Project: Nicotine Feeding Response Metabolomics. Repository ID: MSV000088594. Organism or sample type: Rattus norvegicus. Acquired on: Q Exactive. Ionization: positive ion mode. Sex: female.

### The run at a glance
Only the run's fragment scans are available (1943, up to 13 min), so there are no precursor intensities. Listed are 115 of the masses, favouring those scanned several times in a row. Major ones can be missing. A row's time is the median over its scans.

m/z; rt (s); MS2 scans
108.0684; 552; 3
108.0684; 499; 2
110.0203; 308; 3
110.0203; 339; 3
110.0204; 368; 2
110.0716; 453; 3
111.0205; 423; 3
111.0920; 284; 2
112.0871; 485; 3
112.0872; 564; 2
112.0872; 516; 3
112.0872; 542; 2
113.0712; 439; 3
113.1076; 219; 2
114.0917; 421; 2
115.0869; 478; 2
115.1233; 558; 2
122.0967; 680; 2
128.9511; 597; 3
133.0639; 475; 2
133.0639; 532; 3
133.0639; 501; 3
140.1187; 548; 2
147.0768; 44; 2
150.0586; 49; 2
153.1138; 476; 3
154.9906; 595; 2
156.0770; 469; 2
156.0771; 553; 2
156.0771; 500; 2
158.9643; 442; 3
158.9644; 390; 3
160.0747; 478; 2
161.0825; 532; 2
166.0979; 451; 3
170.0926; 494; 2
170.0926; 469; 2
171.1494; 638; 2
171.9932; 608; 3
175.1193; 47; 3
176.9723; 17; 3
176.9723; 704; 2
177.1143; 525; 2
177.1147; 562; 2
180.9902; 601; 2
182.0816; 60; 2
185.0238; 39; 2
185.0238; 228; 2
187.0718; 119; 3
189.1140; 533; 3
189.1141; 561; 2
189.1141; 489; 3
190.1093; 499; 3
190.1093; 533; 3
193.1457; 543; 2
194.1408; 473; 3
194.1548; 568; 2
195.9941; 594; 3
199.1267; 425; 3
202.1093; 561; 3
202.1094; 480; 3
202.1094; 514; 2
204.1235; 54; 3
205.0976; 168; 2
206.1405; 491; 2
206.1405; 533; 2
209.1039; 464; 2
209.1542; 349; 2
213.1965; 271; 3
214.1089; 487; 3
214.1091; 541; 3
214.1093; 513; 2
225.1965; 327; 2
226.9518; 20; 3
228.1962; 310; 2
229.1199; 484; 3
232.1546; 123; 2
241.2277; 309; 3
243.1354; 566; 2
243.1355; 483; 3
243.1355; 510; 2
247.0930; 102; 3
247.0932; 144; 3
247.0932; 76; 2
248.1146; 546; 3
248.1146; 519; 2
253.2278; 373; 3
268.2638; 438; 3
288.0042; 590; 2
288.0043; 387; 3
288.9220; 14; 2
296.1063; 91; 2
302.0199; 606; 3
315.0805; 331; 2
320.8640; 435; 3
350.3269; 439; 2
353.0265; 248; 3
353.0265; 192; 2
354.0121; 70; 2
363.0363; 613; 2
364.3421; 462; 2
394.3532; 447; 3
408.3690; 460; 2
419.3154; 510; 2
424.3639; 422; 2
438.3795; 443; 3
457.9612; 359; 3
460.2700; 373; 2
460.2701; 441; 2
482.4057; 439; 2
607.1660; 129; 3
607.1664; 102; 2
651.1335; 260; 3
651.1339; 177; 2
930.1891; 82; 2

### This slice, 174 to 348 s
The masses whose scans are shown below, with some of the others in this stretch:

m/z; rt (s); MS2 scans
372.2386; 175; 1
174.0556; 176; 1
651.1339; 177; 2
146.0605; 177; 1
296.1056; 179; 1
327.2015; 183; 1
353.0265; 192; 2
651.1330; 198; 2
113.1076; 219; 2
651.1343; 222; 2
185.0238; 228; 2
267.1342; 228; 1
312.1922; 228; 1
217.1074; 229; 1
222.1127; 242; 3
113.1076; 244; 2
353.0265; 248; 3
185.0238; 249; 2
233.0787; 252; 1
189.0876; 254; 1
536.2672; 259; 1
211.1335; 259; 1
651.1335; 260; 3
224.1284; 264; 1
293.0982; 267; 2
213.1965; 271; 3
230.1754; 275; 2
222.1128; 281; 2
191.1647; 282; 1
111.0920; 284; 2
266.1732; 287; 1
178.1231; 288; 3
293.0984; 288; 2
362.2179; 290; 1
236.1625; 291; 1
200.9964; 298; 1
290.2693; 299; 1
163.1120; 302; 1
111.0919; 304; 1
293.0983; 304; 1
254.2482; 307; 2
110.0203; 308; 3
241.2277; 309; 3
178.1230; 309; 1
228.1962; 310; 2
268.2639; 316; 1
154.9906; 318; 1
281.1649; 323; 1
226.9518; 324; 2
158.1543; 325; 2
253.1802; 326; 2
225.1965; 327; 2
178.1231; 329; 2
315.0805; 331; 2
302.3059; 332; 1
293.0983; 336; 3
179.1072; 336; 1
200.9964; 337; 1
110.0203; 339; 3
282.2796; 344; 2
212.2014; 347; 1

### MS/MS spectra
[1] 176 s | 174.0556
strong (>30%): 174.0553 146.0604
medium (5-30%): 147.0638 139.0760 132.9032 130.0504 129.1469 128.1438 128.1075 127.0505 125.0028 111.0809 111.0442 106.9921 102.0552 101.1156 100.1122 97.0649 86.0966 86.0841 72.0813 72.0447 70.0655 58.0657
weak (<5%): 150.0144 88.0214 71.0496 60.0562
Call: The ion is C10H8NO2+. A better scan would help confirm this.

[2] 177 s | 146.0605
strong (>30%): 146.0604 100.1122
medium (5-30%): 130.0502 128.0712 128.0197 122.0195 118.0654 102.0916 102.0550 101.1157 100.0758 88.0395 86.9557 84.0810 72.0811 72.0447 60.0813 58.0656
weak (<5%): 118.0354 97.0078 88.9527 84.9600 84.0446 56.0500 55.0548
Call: The ion is C9H8NO+. Possibly formed in the source. Much of the strong signal is not assigned to this ion.

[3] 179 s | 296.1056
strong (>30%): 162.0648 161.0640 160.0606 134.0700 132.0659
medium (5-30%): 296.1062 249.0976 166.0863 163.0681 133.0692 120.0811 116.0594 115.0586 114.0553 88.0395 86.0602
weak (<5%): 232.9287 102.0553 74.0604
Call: Fragments with one fitting formula: 132.0659 C5H10NO3+, 120.0811 C8H10N+, 114.0553 C5H8NO2+, 88.0395 C3H6NO2+, 86.0602 C4H8NO+.

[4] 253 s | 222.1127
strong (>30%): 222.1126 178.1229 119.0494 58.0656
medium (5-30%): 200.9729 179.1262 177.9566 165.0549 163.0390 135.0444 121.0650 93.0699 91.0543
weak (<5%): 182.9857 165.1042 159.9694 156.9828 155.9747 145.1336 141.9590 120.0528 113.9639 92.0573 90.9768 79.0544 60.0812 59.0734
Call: The ion is C12H16NO3+.
Annotated peaks:
58.0656 = C3H8N+
60.0812 = C3H10N+
79.0544 = C6H7+
91.0543 = C7H7+
93.0699 = C7H9+
119.0494 = C8H7O+
121.0650 = C8H9O+
135.0444 = C8H7O2+
163.0390 = C9H7O3+
165.0549 = C9H9O3+
178.1229 = C11H16NO+
222.1126 = precursor

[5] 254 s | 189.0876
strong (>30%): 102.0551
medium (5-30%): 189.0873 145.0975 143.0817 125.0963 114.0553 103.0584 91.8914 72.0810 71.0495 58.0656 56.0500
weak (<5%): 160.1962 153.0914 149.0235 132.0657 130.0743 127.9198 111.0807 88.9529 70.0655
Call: The ion is C7H13N2O4+. Possibly formed in the source.
Annotated peaks:
56.0500 = C3H6N+
58.0656 = C3H8N+
70.0655 = C4H8N+
71.0495 = C4H7O+
72.0810 = C4H10N+
102.0551 = C4H8NO2+
114.0553 = C5H8NO2+
143.0817 = C6H11N2O2+
145.0975 = C6H13N2O2+
189.0873 = precursor

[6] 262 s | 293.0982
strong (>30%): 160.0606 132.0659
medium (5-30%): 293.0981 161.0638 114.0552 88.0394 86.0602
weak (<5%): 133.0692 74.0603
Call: Putatively EDTA (C10H16N2O8, [M+H]+): O=C(O)CN(CCN(CC(=O)O)CC(=O)O)CC(=O)O.
Annotated peaks:
74.0603 = C3H8NO+
86.0602 = C4H8NO+
88.0394 = C3H6NO2+
114.0552 = C5H8NO2+
132.0659 = C5H10NO3+
160.0606 = C6H10NO4+
293.0981 = precursor

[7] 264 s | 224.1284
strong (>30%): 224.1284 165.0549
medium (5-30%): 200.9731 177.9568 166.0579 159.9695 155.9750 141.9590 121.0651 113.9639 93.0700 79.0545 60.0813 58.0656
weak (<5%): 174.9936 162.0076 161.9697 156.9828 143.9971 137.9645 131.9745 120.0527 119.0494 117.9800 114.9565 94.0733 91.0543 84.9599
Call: The ion is C12H18NO3+.
Annotated peaks:
58.0656 = C3H8N+
60.0813 = C3H10N+
79.0545 = C6H7+
91.0543 = C7H7+
93.0700 = C7H9+
119.0494 = C8H7O+
121.0651 = C8H9O+
165.0549 = C9H9O3+
224.1284 = precursor

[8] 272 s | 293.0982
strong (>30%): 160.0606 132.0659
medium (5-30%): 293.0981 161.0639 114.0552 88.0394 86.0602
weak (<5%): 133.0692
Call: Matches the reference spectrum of EDTA. Formula C10H16N2O8, ion [M+H]+, structure C(=O)(O)CN(CCN(CC(=O)O)CC(=O)O)CC(=O)O.
Annotated peaks:
86.0602 = C4H8NO+
88.0394 = C3H6NO2+
114.0552 = C5H8NO2+
132.0659 = C5H10NO3+
160.0606 = C6H10NO4+
293.0981 = precursor

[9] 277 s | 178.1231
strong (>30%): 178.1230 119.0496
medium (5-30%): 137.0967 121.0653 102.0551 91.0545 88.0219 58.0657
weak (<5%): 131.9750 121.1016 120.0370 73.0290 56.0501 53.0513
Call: The ion is C11H16NO+.
Annotated peaks:
56.0501 = C3H6N+
58.0657 = C3H8N+
91.0545 = C7H7+
119.0496 = C8H7O+
121.0653 = C8H9O+
121.1016 = C9H13+
137.0967 = C9H13O+
178.1230 = precursor
Structure candidates for C11H16NO [M]+, most likely first:
(2-formylphenyl)methyl-trimethylazanium, C[N+](C)(C)Cc1ccccc1C=O, p=0.08
[(E)-2-(4-hydroxyphenyl)ethenyl]-trimethylazanium, C[N+](C)(C)C=Cc1ccc(O)cc1, p=0.05
other, p=0.87

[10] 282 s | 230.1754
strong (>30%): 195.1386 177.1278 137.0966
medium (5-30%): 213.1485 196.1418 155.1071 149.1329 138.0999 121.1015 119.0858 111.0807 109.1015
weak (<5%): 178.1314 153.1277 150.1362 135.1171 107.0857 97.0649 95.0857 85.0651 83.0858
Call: C12H24NO3+; most likely C12H20O3 as [M+NH4]+. No structure assigned. Class: Lactones.
Annotated peaks:
83.0858 = C6H11+
107.0857 = C8H11+
109.1015 = C8H13+
111.0807 = C7H11O+
119.0858 = C9H11+
121.1015 = C9H13+
137.0966 = C9H13O+
149.1329 = C11H17+
155.1071 = C9H15O2+
177.1278 = C12H17O+
195.1386 = C12H19O2+
213.1485 = C12H21O3+

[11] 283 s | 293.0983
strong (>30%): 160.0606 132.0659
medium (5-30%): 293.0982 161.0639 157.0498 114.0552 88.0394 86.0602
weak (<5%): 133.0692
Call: C10H16N2O8, seen as [M+H]+. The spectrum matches EDTA, O=C(O)CN(CCN(CC(=O)O)CC(=O)O)CC(=O)O (MSI level 2).
Annotated peaks:
86.0602 = C4H8NO+
88.0394 = C3H6NO2+
114.0552 = C5H8NO2+
132.0659 = C5H10NO3+
160.0606 = C6H10NO4+
293.0982 = precursor

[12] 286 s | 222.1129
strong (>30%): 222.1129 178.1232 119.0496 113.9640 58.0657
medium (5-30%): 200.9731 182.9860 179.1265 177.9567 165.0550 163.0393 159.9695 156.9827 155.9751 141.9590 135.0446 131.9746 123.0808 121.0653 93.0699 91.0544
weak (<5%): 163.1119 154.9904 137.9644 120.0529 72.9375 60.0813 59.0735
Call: The ion is C12H16NO3+.
Annotated peaks:
58.0657 = C3H8N+
60.0813 = C3H10N+
91.0544 = C7H7+
93.0699 = C7H9+
119.0496 = C8H7O+
121.0653 = C8H9O+
123.0808 = C8H11O+
135.0446 = C8H7O2+
163.0393 = C9H7O3+
163.1119 = C11H15O+
165.0550 = C9H9O3+
178.1232 = C11H16NO+
222.1129 = precursor

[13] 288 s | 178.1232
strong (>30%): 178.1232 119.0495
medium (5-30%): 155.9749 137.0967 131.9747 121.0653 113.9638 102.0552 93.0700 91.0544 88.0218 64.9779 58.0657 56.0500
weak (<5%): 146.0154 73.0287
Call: The ion is C11H16NO+.
Annotated peaks:
56.0500 = C3H6N+
58.0657 = C3H8N+
91.0544 = C7H7+
93.0700 = C7H9+
119.0495 = C8H7O+
121.0653 = C8H9O+
137.0967 = C9H13O+
178.1232 = precursor
Structure candidates for C11H16NO [M]+, most likely first:
trimethyl(phenacyl)azanium, C[N+](C)(C)CC(=O)c1ccccc1, p=0.26
(2-formylphenyl)methyl-trimethylazanium, C[N+](C)(C)Cc1ccccc1C=O, p=0.20
(3-formylphenyl)methyl-trimethylazanium, C[N+](C)(C)Cc1cccc(C=O)c1, p=0.13
[(E)-2-(4-hydroxyphenyl)ethenyl]-trimethylazanium, C[N+](C)(C)C=Cc1ccc(O)cc1, p=0.12
(4-formylphenyl)methyl-trimethylazanium, C[N+](C)(C)Cc1ccc(C=O)cc1, p=0.05
other, p=0.24

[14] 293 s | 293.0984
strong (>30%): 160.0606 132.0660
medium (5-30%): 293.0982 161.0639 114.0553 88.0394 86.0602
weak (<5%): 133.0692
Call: C10H16N2O8, seen as [M+H]+. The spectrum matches EDTA, O=C(O)CN(CCN(CC(=O)O)CC(=O)O)CC(=O)O (MSI level 2).
Annotated peaks:
86.0602 = C4H8NO+
88.0394 = C3H6NO2+
114.0553 = C5H8NO2+
132.0660 = C5H10NO3+
160.0606 = C6H10NO4+
293.0982 = precursor

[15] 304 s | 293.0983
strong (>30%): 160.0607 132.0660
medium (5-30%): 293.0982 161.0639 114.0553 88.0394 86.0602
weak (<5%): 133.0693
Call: Putatively EDTA (C10H16N2O8, [M+H]+): O=C(O)CN(CCN(CC(=O)O)CC(=O)O)CC(=O)O.
Annotated peaks:
86.0602 = C4H8NO+
88.0394 = C3H6NO2+
114.0553 = C5H8NO2+
132.0660 = C5H10NO3+
160.0607 = C6H10NO4+
293.0982 = precursor

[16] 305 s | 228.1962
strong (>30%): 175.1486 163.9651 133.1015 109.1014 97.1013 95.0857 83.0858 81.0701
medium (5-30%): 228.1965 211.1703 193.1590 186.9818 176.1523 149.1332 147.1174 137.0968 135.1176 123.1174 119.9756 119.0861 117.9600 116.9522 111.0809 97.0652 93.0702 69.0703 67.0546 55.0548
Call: The ion is C13H26NO2+.
Annotated peaks:
55.0548 = C4H7+
67.0546 = C5H7+
69.0703 = C5H9+
81.0701 = C6H9+
83.0858 = C6H11+
93.0702 = C7H9+
95.0857 = C7H11+
97.0652 = C6H9O+
97.1013 = C7H13+
109.1014 = C8H13+
111.0809 = C7H11O+
119.0861 = C9H11+
123.1174 = C9H15+
133.1015 = C10H13+
135.1176 = C10H15+
147.1174 = C11H15+
149.1332 = C11H17+
175.1486 = C13H19+
193.1590 = C13H21O+
211.1703 = C13H23O2+
228.1965 = precursor

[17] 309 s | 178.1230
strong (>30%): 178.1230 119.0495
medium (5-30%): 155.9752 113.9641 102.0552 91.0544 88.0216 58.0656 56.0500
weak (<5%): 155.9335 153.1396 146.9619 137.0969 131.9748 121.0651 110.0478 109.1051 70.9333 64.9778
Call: The ion is C11H16NO+.
Annotated peaks:
56.0500 = C3H6N+
58.0656 = C3H8N+
91.0544 = C7H7+
119.0495 = C8H7O+
121.0651 = C8H9O+
137.0969 = C9H13O+
178.1230 = precursor

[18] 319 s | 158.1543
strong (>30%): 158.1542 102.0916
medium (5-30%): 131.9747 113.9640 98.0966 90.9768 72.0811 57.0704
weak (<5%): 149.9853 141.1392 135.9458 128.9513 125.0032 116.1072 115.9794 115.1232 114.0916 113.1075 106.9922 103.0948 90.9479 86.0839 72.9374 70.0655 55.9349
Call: C9H20NO+; most likely C9H19NO as [M+H]+. No structure assigned.
Annotated peaks:
57.0704 = C4H9+
70.0655 = C4H8N+
72.0811 = C4H10N+
98.0966 = C6H12N+
102.0916 = C5H12NO+
114.0916 = C6H12NO+
158.1542 = precursor
Structure candidates for C9H19NO [M+H]+, most likely first:
N-(2-methylpropyl)pentanamide, CCCCC(=O)NCC(C)C, p=0.11
3-methyl-N-(2-methylpropyl)butanamide, CC(C)CNC(=O)CC(C)C, p=0.08
N,N-dibutylformamide, CCCCN(C=O)CCCC, p=0.04
other, p=0.77

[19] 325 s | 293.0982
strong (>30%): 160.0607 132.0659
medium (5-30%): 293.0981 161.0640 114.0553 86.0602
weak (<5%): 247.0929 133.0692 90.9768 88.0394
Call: Level 2: EDTA | C10H16N2O8 | [M+H]+ | O=C(O)CN(CCN(CC(=O)O)CC(=O)O)CC(=O)O.
Annotated peaks:
86.0602 = C4H8NO+
88.0394 = C3H6NO2+
114.0553 = C5H8NO2+
132.0659 = C5H10NO3+
160.0607 = C6H10NO4+
247.0929 = C9H15N2O6+
293.0981 = precursor

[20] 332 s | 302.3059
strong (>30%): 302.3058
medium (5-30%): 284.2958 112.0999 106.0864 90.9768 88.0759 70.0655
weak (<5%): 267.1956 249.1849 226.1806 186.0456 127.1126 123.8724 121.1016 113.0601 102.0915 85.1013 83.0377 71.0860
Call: The ion is C18H40NO2+. Class: Fatty Acyls.
Annotated peaks:
71.0860 = C5H11+
85.1013 = C6H13+
121.1016 = C9H13+
127.1126 = C8H15O+
284.2958 = C18H38NO+
302.3058 = precursor

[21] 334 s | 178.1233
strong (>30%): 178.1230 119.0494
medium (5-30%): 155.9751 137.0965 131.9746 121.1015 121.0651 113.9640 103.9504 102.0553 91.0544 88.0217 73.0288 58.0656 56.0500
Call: The ion is C11H16NO+.
Annotated peaks:
56.0500 = C3H6N+
58.0656 = C3H8N+
91.0544 = C7H7+
119.0494 = C8H7O+
121.0651 = C8H9O+
121.1015 = C9H13+
137.0965 = C9H13O+
178.1230 = precursor
Structure candidates for C11H16NO [M]+, most likely first:
trimethyl(phenacyl)azanium, C[N+](C)(C)CC(=O)c1ccccc1, p=0.26
(2-formylphenyl)methyl-trimethylazanium, C[N+](C)(C)Cc1ccccc1C=O, p=0.20
(3-formylphenyl)methyl-trimethylazanium, C[N+](C)(C)Cc1cccc(C=O)c1, p=0.13
[(E)-2-(4-hydroxyphenyl)ethenyl]-trimethylazanium, C[N+](C)(C)C=Cc1ccc(O)cc1, p=0.12
(4-formylphenyl)methyl-trimethylazanium, C[N+](C)(C)Cc1ccc(C=O)cc1, p=0.05
other, p=0.24

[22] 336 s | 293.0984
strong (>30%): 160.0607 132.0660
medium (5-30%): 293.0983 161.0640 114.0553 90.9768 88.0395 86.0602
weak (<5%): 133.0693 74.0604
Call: Putatively EDTA (C10H16N2O8, [M+H]+): O=C(O)CN(CCN(CC(=O)O)CC(=O)O)CC(=O)O.
Annotated peaks:
74.0604 = C3H8NO+
86.0602 = C4H8NO+
88.0395 = C3H6NO2+
114.0553 = C5H8NO2+
132.0660 = C5H10NO3+
160.0607 = C6H10NO4+
293.0983 = precursor

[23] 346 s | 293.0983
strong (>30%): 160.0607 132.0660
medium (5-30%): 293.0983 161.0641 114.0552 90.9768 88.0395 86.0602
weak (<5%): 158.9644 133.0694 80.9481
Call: [M+H]+, C10H16N2O8, O=C(O)CN(CCN(CC(=O)O)CC(=O)O)CC(=O)O, EDTA [level 2].
Annotated peaks:
86.0602 = C4H8NO+
88.0395 = C3H6NO2+
114.0552 = C5H8NO2+
132.0660 = C5H10NO3+
160.0607 = C6H10NO4+
293.0983 = precursor

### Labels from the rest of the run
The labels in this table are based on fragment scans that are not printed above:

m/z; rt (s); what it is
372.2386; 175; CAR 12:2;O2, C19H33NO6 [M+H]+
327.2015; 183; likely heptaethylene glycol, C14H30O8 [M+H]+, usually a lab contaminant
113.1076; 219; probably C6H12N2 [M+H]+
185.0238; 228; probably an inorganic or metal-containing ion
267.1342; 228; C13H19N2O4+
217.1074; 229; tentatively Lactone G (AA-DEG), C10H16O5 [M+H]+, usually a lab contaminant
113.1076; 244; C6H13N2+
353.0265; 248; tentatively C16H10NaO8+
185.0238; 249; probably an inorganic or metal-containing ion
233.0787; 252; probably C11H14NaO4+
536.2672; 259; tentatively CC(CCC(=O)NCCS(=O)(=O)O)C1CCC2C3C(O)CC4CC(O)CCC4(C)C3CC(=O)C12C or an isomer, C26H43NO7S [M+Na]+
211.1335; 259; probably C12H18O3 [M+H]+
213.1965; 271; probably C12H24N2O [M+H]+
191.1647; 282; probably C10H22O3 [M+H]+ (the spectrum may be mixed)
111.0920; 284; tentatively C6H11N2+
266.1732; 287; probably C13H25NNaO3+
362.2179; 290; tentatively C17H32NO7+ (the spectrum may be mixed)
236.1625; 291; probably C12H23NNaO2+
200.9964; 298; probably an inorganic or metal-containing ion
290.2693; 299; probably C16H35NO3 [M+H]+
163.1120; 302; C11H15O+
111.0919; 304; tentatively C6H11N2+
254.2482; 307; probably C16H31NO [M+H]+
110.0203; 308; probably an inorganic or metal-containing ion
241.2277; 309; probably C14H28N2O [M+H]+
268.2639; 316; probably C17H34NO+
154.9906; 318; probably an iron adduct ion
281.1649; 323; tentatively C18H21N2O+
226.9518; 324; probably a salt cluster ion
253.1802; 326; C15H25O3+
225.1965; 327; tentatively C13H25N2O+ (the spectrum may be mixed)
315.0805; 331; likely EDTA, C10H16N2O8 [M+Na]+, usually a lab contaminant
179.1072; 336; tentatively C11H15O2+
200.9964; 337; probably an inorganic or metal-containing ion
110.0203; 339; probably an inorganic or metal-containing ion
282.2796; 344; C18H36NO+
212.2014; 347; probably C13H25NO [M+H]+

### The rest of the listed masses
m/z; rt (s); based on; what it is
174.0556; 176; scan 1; probably C10H8NO2+
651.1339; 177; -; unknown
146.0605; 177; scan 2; probably C9H8NO+ (the spectrum may be mixed)
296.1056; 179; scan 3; unknown
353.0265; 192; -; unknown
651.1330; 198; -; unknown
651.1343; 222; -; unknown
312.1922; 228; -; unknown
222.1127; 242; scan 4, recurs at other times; C12H16NO3+ (perhaps background, or a peak's tail)
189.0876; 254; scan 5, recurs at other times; C7H13N2O4+ (perhaps background, or a peak's tail)
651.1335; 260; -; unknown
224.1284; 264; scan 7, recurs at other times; C12H18NO3+ (perhaps background, or a peak's tail)
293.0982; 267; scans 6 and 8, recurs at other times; putatively EDTA, C10H16N2O8 [M+H]+, usually a lab contaminant (perhaps background, or a peak's tail)
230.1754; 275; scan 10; probably C12H20O3 [M+NH4]+
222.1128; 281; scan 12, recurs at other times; C12H16NO3+ (perhaps background, or a peak's tail)
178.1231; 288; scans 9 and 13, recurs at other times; C11H16NO+ (perhaps background, or a peak's tail)
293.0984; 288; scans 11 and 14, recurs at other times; putatively EDTA, C10H16N2O8 [M+H]+, usually a lab contaminant (perhaps background, or a peak's tail)
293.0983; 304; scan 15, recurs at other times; putatively EDTA, C10H16N2O8 [M+H]+, usually a lab contaminant (perhaps background, or a peak's tail)
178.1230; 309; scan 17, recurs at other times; C11H16NO+ (perhaps background, or a peak's tail)
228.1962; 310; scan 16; C13H26NO2+
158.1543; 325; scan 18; probably C9H19NO [M+H]+
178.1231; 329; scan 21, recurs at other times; C11H16NO+ (perhaps background, or a peak's tail)
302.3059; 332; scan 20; C18H40NO2+
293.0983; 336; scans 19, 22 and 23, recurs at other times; putatively EDTA, C10H16N2O8 [M+H]+, usually a lab contaminant (perhaps background, or a peak's tail)